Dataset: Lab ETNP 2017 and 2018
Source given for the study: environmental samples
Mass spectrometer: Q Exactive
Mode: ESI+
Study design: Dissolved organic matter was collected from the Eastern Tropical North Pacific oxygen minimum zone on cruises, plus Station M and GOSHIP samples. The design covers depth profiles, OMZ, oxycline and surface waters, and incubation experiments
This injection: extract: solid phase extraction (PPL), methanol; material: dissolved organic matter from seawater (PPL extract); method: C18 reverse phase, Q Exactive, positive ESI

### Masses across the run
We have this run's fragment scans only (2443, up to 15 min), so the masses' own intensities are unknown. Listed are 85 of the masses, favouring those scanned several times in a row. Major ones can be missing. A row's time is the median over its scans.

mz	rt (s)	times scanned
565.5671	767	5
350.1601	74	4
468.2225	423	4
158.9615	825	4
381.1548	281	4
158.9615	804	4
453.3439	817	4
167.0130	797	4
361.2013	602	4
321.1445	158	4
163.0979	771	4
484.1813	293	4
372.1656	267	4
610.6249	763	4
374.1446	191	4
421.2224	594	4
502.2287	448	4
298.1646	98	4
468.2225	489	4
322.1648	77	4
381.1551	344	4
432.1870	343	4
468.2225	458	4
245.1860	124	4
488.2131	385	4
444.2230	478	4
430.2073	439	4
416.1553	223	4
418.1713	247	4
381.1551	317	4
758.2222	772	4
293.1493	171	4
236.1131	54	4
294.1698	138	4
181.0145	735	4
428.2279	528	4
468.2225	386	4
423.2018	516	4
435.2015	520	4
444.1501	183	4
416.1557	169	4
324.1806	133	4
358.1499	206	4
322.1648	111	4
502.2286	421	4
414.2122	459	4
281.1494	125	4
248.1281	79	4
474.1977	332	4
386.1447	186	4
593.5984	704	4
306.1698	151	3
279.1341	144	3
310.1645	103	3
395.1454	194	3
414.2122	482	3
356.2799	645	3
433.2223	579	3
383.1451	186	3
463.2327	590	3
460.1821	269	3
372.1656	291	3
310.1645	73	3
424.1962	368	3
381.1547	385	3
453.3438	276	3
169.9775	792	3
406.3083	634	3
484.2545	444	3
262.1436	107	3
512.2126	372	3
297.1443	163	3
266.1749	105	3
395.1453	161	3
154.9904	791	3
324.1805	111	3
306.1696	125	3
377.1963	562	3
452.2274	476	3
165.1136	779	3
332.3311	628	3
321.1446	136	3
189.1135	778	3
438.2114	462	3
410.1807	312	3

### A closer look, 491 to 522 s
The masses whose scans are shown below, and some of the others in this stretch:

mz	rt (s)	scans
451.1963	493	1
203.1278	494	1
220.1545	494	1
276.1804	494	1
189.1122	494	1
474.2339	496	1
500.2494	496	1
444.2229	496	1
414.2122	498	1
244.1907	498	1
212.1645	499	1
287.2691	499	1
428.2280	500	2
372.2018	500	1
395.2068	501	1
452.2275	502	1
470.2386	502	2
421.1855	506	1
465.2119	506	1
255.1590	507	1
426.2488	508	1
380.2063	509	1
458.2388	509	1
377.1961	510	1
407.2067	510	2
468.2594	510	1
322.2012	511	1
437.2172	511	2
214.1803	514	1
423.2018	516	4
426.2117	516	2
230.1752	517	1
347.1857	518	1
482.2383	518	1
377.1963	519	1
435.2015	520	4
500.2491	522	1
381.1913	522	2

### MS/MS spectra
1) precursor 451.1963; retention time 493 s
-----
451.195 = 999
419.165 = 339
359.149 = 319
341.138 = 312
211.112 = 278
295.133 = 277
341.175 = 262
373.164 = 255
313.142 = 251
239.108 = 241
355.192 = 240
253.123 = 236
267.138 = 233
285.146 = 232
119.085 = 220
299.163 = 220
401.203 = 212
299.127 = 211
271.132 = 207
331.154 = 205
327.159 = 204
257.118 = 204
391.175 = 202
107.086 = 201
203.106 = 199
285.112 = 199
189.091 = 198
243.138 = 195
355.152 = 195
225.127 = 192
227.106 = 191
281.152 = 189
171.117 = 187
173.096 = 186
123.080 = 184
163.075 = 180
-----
Ion formula probably C23H31O9+. Estimated probability 0.61.
Peak formulas, by exact mass:
- 451.195: precursor
- 391.175: C21H27O7+ loss of C2H4O2
- 373.164: C21H25O6+ loss of C2H6O3
- 359.149: C20H23O6+ loss of C3H8O3
- 355.192: C22H27O4+ loss of CH4O5
- 341.175: C21H25O4+
- 341.138: C20H21O5+
- 331.154: C19H23O5+
- 327.159: C20H23O4+
- 313.142: C19H21O4+
- 299.163: C19H23O3+
- 299.127: C18H19O4+
- 285.112: C17H17O4+
- 271.132: C17H19O3+
- 267.138: C18H19O2+
- 257.118: C16H17O3+
- 253.123: C17H17O2+
- 243.138: C16H19O2+
- 239.108: C16H15O2+
- 227.106: C15H15O2+
- 225.127: C16H17O+
- 211.112: C15H15O+
- 203.106: C13H15O2+
- 189.091: C12H13O2+
- 173.096: C12H13O+
- 171.117: C13H15+
- 163.075: C10H11O2+
- 123.080: C8H11O+
- 119.085: C9H11+
- 107.086: C8H11+

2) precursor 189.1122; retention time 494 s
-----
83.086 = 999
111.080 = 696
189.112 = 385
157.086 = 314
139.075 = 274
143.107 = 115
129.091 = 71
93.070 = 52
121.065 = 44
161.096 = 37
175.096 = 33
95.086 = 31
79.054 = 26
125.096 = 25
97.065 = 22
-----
The ion is C9H17O4+. Estimated probability 1.00.
Peak formulas, by exact mass:
- 189.112: precursor
- 157.086: C8H13O3+ loss of CH4O
- 143.107: C8H15O2+ loss of CH2O2
- 139.075: C8H11O2+
- 129.091: C7H13O2+ loss of C2H4O2
- 121.065: C8H9O+
- 111.080: C7H11O+ loss of C2H6O3
- 93.070: C7H9+
- 83.086: C6H11+

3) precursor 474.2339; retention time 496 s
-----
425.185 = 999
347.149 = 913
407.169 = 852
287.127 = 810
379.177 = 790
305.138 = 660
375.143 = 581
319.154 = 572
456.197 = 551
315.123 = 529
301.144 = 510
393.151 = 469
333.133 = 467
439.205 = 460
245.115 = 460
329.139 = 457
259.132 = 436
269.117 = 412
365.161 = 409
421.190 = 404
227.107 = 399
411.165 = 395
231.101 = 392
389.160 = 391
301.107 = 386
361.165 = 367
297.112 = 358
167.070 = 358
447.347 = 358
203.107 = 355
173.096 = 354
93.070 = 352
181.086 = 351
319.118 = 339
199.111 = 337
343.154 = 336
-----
The ion is C22H36NO10+. Estimated probability 0.97.
Peak formulas, by exact mass:
- 411.165: C20H27O9+
- 407.169: C21H27O8+
- 389.160: C21H25O7+
- 379.177: C20H27O7+
- 375.143: C20H23O7+
- 365.161: C19H25O7+
- 361.165: C20H25O6+
- 347.149: C19H23O6+
- 343.154: C20H23O5+
- 329.139: C19H21O5+
- 259.132: C16H19O3+
- 231.101: C14H15O3+
- 227.107: C15H15O2+
- 203.107: C13H15O2+
- 199.111: C14H15O+
- 181.086: C10H13O3+
- 173.096: C12H13O+
- 167.070: C9H11O3+
- 93.070: C7H9+

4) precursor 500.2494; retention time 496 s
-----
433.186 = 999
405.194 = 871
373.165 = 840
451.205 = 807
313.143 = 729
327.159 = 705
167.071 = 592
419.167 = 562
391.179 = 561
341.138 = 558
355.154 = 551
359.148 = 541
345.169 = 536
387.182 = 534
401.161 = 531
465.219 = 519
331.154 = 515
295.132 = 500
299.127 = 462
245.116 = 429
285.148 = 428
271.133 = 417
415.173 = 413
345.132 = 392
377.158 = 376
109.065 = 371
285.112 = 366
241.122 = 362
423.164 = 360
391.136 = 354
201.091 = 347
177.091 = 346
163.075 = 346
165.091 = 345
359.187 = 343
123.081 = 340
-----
Ion formula probably C24H38NO10+.

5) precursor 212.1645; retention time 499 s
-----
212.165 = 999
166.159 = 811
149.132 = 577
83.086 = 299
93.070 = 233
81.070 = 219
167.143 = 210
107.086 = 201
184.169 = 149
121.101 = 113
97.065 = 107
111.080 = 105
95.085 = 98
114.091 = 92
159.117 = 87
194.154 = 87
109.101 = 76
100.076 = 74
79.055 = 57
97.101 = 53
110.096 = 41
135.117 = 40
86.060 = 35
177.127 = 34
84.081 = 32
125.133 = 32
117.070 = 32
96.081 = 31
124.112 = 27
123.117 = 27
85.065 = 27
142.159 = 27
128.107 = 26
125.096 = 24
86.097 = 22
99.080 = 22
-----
The ion is C12H22NO2+. Estimated probability 1.00.
Peak formulas, by exact mass:
- 212.165: precursor
- 194.154: C12H20NO+ loss of H2O
- 184.169: C11H22NO+ loss of CO
- 177.127: C12H17O+ loss of H2O + NH3
- 167.143: C11H19O+ loss of CH3NO
- 166.159: C11H20N+ loss of CH2O2
- 159.117: C12H15+ loss of 2 H2O + NH3
- 149.132: C11H17+ loss of CH5NO2
- 135.117: C10H15+ loss of C2H7NO2
- 121.101: C9H13+ loss of C3H9NO2
- 114.091: C6H12NO+ loss of C6H10O
- 111.080: C7H11O+
- 110.096: C7H12N+
- 109.101: C8H13+
- 107.086: C8H11+
- 100.076: C5H10NO+
- 97.101: C7H13+
- 97.065: C6H9O+
- 95.085: C7H11+
- 93.070: C7H9+
- 86.060: C4H8NO+
- 83.086: C6H11+
- 81.070: C6H9+
- 79.055: C6H7+

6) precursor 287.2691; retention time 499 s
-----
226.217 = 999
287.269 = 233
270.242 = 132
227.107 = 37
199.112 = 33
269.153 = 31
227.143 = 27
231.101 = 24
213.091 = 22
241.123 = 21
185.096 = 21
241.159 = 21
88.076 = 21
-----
Likely formula C16H34N2O2 ([M+H]+, ion C16H35N2O2+). Estimated probability 0.98.
Peak formulas, by exact mass:
- 287.269: precursor
- 270.242: C16H32NO2+ loss of NH3
- 226.217: C14H28NO+ loss of C2H7NO
Structure candidates for C16H34N2O2 [M+H]+, most likely first:
- N-[2-(2-hydroxyethylamino)ethyl]dodecanamide, CCCCCCCCCCCC(=O)NCCNCCO (46%)
- other (54%)

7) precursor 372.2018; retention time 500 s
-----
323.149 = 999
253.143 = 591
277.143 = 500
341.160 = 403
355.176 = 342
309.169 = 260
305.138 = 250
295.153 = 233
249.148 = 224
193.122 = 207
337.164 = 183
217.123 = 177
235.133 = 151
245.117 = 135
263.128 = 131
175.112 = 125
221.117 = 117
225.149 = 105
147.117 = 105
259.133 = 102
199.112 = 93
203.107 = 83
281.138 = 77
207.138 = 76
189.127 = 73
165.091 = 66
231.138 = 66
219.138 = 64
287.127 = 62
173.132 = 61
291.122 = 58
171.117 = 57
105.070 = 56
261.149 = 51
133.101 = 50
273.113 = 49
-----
Likely formula C18H26O7 ([M+NH4]+, ion C18H30NO7+). Estimated probability 1.00.
Peak formulas, by exact mass:
- 355.176: C18H27O7+ loss of NH3
- 341.160: C17H25O7+ loss of CH5N
- 337.164: C18H25O6+ loss of H2O + NH3
- 323.149: C17H23O6+
- 309.169: C17H25O5+ loss of CH5NO2
- 305.138: C17H21O5+
- 295.153: C16H23O5+ loss of C2H7NO2
- 291.122: C16H19O5+
- 287.127: C17H19O4+
- 281.138: C15H21O5+ loss of C3H9NO2
- 277.143: C16H21O4+
- 273.113: C16H17O4+
- 263.128: C15H19O4+
- 261.149: C16H21O3+
- 259.133: C16H19O3+
- 253.143: C14H21O4+
- 249.148: C15H21O3+
- 245.117: C15H17O3+
- 235.133: C14H19O3+
- 231.138: C15H19O2+
- 225.149: C13H21O3+
- 221.117: C13H17O3+
- 219.138: C14H19O2+
- 207.138: C13H19O2+
- 203.107: C13H15O2+
- 199.112: C14H15O+
- 193.122: C12H17O2+
- 189.127: C13H17O+
- 175.112: C12H15O+
- 173.132: C13H17+
- 171.117: C13H15+
- 165.091: C10H13O2+
- 147.117: C11H15+
- 133.101: C10H13+
- 105.070: C8H9+

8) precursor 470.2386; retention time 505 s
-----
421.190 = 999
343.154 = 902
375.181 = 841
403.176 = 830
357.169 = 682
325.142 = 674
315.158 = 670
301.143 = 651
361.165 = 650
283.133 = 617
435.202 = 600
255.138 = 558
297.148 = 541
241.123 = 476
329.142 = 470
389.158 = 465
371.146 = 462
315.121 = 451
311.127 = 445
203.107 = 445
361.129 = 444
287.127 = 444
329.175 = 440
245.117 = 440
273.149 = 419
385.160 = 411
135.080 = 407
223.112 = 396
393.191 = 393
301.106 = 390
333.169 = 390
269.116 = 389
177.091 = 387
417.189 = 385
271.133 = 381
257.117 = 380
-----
Likely formula C23H32O9 ([M+NH4]+, ion C23H36NO9+). Estimated probability 0.96.
Peak formulas, by exact mass:
- 435.202: C23H31O8+ loss of H2O + NH3
- 417.189: C23H29O7+ loss of 2 H2O + NH3
- 403.176: C22H27O7+
- 393.191: C21H29O7+ loss of C2H7NO2
- 375.181: C21H27O6+
- 361.165: C20H25O6+
- 357.169: C21H25O5+
- 343.154: C20H23O5+
- 333.169: C19H25O5+
- 329.175: C20H25O4+
- 325.142: C20H21O4+
- 273.149: C17H21O3+
- 257.117: C16H17O3+
- 255.138: C17H19O2+
- 245.117: C15H17O3+
- 241.123: C16H17O2+
- 223.112: C16H15O+
- 203.107: C13H15O2+
- 177.091: C11H13O2+
- 135.080: C9H11O+

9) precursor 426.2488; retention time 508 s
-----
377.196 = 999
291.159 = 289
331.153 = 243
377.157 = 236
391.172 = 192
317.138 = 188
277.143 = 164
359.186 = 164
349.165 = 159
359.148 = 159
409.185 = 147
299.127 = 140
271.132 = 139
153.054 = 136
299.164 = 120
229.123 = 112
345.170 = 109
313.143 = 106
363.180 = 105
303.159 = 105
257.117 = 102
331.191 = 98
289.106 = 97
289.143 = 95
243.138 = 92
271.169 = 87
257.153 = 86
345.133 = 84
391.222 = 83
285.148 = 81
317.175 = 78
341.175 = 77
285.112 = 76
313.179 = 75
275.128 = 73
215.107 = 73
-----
Likely formula C22H32O7 ([M+NH4]+, ion C22H36NO7+). Estimated probability 0.98.
Peak formulas, by exact mass:
- 377.196: C21H29O6+
- 363.180: C20H27O6+
- 359.186: C21H27O5+
- 349.165: C19H25O6+
- 345.170: C20H25O5+
- 341.175: C21H25O4+
- 331.191: C20H27O4+
- 331.153: C19H23O5+
- 317.175: C19H25O4+
- 313.179: C20H25O3+
- 313.143: C19H21O4+
- 299.164: C19H23O3+
- 291.159: C17H23O4+
- 277.143: C16H21O4+
- 229.123: C15H17O2+
- 215.107: C14H15O2+
- 153.054: C8H9O3+

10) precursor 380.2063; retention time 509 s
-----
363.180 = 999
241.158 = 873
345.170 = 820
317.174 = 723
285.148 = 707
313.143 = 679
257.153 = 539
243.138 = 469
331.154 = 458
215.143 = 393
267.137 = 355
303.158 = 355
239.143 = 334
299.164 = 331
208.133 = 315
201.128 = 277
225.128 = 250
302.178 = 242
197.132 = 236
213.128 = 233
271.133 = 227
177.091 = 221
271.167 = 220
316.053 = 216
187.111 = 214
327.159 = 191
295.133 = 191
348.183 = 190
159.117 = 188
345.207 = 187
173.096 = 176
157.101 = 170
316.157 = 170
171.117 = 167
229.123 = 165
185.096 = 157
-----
The ion is C20H30NO6+. Estimated probability 1.00.
Peak formulas, by exact mass:
- 363.180: C20H27O6+ loss of NH3
- 345.170: C20H25O5+ loss of H2O + NH3
- 331.154: C19H23O5+
- 327.159: C20H23O4+ loss of 2 H2O + NH3
- 317.174: C19H25O4+ loss of CH5NO2
- 313.143: C19H21O4+
- 303.158: C18H23O4+ loss of C2H7NO2
- 299.164: C19H23O3+
- 295.133: C19H19O3+
- 285.148: C18H21O3+
- 271.133: C17H19O3+
- 267.137: C18H19O2+
- 257.153: C17H21O2+
- 243.138: C16H19O2+
- 241.158: C17H21O+
- 239.143: C17H19O+
- 229.123: C15H17O2+
- 215.143: C15H19O+
- 213.128: C15H17O+
- 208.133: C12H18NO2+
- 201.128: C14H17O+
- 197.132: C15H17+
- 187.111: C13H15O+
- 185.096: C13H13O+
- 177.091: C11H13O2+
- 173.096: C12H13O+
- 171.117: C13H15+
- 159.117: C12H15+
- 157.101: C12H13+

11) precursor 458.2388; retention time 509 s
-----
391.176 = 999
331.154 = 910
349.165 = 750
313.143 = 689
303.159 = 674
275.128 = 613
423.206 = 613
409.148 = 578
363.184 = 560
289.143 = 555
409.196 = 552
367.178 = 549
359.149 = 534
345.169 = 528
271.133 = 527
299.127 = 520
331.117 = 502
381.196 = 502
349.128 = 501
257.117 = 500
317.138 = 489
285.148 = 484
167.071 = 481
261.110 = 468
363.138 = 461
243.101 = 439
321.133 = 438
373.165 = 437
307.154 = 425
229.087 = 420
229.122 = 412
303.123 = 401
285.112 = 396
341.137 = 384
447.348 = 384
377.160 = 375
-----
Probably not a sample metabolite as such: calcium adduct ion, CaC17H39N4O6Na+. Estimated probability 0.77.

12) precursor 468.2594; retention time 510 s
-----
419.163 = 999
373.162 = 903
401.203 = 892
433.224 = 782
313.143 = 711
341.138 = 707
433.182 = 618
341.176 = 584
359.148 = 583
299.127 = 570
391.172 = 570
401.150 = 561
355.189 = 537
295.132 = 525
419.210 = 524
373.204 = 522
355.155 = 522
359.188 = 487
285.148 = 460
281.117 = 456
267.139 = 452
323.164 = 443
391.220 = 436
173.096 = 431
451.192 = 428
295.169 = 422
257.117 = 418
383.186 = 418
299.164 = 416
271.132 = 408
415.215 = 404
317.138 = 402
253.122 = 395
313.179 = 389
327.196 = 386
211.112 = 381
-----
The ion is C24H38NO8+.

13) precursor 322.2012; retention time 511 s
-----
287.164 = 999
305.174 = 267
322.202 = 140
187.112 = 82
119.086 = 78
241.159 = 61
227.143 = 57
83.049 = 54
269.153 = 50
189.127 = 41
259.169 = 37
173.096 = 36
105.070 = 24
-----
Level 3: related to the [M+NH4]+ ion of Psilostachyin B, C=C1C(=O)OC2C1CCC(C)=C1CCC(=O)OC12C, with +C3H6 (+42.0470 Da). Formula C18H24O4, [M+NH4]+. Treat the relationship as a lead only.
Peak formulas, by exact mass:
- 322.202: precursor
- 305.174: C18H25O4+ loss of NH3
- 287.164: C18H23O3+ loss of H2O + NH3
- 269.153: C18H21O2+ loss of 2 H2O + NH3
- 259.169: C17H23O2+ loss of CH5NO2
- 241.159: C17H21O+
- 227.143: C16H19O+
- 189.127: C13H17O+
- 187.112: C13H15O+
- 119.086: C9H11+
- 105.070: C8H9+

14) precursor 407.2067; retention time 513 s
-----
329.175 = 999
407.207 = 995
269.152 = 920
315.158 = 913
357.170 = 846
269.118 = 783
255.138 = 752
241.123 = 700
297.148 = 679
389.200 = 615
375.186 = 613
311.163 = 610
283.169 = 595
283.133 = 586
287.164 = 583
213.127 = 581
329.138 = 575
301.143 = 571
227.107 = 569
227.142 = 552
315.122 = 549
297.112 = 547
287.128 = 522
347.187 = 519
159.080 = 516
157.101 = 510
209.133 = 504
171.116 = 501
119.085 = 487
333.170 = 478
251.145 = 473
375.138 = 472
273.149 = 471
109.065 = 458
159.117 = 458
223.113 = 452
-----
Likely formula C22H30O7 ([M+H]+, ion C22H31O7+). Estimated probability 0.92.
Peak formulas, by exact mass:
- 407.207: precursor
- 357.170: C21H25O5+
- 347.187: C20H27O5+ loss of C2H4O2
- 333.170: C19H25O5+ loss of C3H6O2
- 329.175: C20H25O4+ loss of C2H6O3
- 329.138: C19H21O5+
- 315.158: C19H23O4+ loss of C3H8O3
- 311.163: C20H23O3+
- 301.143: C18H21O4+
- 297.148: C19H21O3+
- 287.164: C18H23O3+
- 287.128: C17H19O4+
- 283.169: C19H23O2+
- 273.149: C17H21O3+
- 255.138: C17H19O2+
- 241.123: C16H17O2+
- 227.142: C16H19O+
- 227.107: C15H15O2+
- 223.113: C16H15O+
- 213.127: C15H17O+
- 209.133: C16H17+
- 171.116: C13H15+
- 159.117: C12H15+
- 159.080: C11H11O+
- 157.101: C12H13+
- 119.085: C9H11+
- 109.065: C7H9O+

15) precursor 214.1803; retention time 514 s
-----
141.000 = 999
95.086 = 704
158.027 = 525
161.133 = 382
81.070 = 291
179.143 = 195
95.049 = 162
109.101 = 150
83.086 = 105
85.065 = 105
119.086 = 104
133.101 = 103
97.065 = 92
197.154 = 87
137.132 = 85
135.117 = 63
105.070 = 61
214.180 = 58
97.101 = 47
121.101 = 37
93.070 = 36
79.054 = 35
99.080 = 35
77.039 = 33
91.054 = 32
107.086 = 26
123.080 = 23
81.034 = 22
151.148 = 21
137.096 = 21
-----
The ion is C12H24NO2+. Estimated probability 0.91.
Peak formulas, by exact mass:
- 214.180: precursor
- 197.154: C12H21O2+ loss of NH3
- 179.143: C12H19O+ loss of H2O + NH3
- 161.133: C12H17+ loss of 2 H2O + NH3
- 137.132: C10H17+ loss of C2H7NO2
- 135.117: C10H15+
- 133.101: C10H13+
- 119.086: C9H11+
- 109.101: C8H13+
- 105.070: C8H9+
- 97.101: C7H13+
- 97.065: C6H9O+
- 95.086: C7H11+
- 95.049: C6H7O+
- 85.065: C5H9O+
- 83.086: C6H11+
- 81.070: C6H9+

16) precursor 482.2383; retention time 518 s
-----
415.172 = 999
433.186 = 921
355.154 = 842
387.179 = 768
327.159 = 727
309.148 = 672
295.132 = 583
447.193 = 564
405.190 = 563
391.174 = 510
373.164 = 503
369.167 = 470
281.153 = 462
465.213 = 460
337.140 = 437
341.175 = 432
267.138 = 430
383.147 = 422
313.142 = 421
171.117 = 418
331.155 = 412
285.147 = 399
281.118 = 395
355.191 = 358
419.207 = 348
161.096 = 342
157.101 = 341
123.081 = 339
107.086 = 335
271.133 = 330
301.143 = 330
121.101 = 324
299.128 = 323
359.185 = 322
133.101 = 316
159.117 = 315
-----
Ion formula probably C24H36NO9+. Another ion of the same compound would help confirm this. Estimated probability 0.79.
Peak formulas, by exact mass:
- 465.213: C24H33O9+ loss of NH3
- 433.186: C23H29O8+
- 419.207: C23H31O7+ loss of CH5NO2
- 405.190: C22H29O7+ loss of C2H7NO2
- 391.174: C21H27O7+ loss of C3H9NO2
- 387.179: C22H27O6+
- 373.164: C21H25O6+
- 359.185: C21H27O5+
- 355.191: C22H27O4+
- 355.154: C21H23O5+
- 341.175: C21H25O4+
- 331.155: C19H23O5+
- 301.143: C18H21O4+
- 271.133: C17H19O3+
- 171.117: C13H15+
- 161.096: C11H13O+
- 159.117: C12H15+
- 157.101: C12H13+
- 133.101: C10H13+
- 123.081: C8H11O+
- 121.101: C9H13+
- 107.086: C8H11+

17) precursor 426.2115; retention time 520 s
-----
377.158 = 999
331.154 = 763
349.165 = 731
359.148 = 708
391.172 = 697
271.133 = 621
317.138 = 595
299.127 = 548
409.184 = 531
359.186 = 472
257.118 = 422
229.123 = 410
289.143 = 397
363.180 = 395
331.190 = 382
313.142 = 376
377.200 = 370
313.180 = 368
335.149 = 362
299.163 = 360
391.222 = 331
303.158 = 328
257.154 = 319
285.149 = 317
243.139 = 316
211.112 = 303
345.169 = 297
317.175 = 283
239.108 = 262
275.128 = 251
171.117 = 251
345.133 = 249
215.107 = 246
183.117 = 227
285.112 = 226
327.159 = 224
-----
Likely formula C21H28O8 ([M+NH4]+, ion C21H32NO8+). Estimated probability 0.97.
Peak formulas, by exact mass:
- 363.180: C20H27O6+ loss of CH5NO2
- 359.148: C20H23O6+
- 349.165: C19H25O6+ loss of C2H7NO2
- 345.169: C20H25O5+
- 345.133: C19H21O6+
- 335.149: C18H23O6+ loss of C3H9NO2
- 331.190: C20H27O4+ loss of CH5NO4
- 331.154: C19H23O5+
- 327.159: C20H23O4+
- 317.175: C19H25O4+
- 317.138: C18H21O5+
- 313.180: C20H25O3+
- 313.142: C19H21O4+
- 303.158: C18H23O4+
- 299.163: C19H23O3+
- 299.127: C18H19O4+
- 289.143: C17H21O4+
- 285.149: C18H21O3+
- 275.128: C16H19O4+
- 257.154: C17H21O2+
- 243.139: C16H19O2+
- 229.123: C15H17O2+
- 215.107: C14H15O2+
- 211.112: C15H15O+
- 183.117: C14H15+
- 171.117: C13H15+

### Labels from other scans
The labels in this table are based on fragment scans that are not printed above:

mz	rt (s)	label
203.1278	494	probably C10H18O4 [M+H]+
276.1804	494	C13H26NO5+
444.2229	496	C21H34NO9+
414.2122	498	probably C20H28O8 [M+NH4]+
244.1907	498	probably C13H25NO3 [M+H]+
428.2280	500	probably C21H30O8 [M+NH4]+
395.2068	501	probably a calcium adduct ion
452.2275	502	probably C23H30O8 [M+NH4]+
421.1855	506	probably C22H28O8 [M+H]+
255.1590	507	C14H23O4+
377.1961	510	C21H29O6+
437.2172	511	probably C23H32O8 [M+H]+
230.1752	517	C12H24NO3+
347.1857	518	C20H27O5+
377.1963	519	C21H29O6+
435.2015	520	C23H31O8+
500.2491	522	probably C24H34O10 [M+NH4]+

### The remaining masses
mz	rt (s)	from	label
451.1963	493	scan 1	tentatively C23H31O9+
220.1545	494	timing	probably [M+NH4]+ of the molecule that gives 203.1278 (C10H18O4)
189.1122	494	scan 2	C9H17O4+
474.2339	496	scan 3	C22H36NO10+
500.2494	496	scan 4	tentatively C24H38NO10+
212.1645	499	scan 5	C12H22NO2+
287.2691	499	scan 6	probably C16H34N2O2 [M+H]+
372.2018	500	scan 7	probably C18H26O7 [M+NH4]+
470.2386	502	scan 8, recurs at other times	probably C23H32O9 [M+NH4]+ (perhaps background, or a peak's tail)
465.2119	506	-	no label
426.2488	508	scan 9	probably C22H32O7 [M+NH4]+
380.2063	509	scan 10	C20H30NO6+
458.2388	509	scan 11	probably a calcium adduct ion
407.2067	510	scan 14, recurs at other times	probably C22H30O7 [M+H]+ (perhaps background, or a peak's tail)
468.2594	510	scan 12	probably C24H38NO8+
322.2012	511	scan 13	probably C18H24O4 [M+NH4]+
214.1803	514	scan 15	C12H24NO2+
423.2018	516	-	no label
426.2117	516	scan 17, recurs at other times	probably C21H28O8 [M+NH4]+ (perhaps background, or a peak's tail)
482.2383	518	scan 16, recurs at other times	tentatively C24H36NO9+ (perhaps background, or a peak's tail)
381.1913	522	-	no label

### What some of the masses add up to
- At 494 s, 2 masses probably come from one molecule, C10H18O4: 203.1278 [M+H]+ and 220.1545 [M+NH4]+.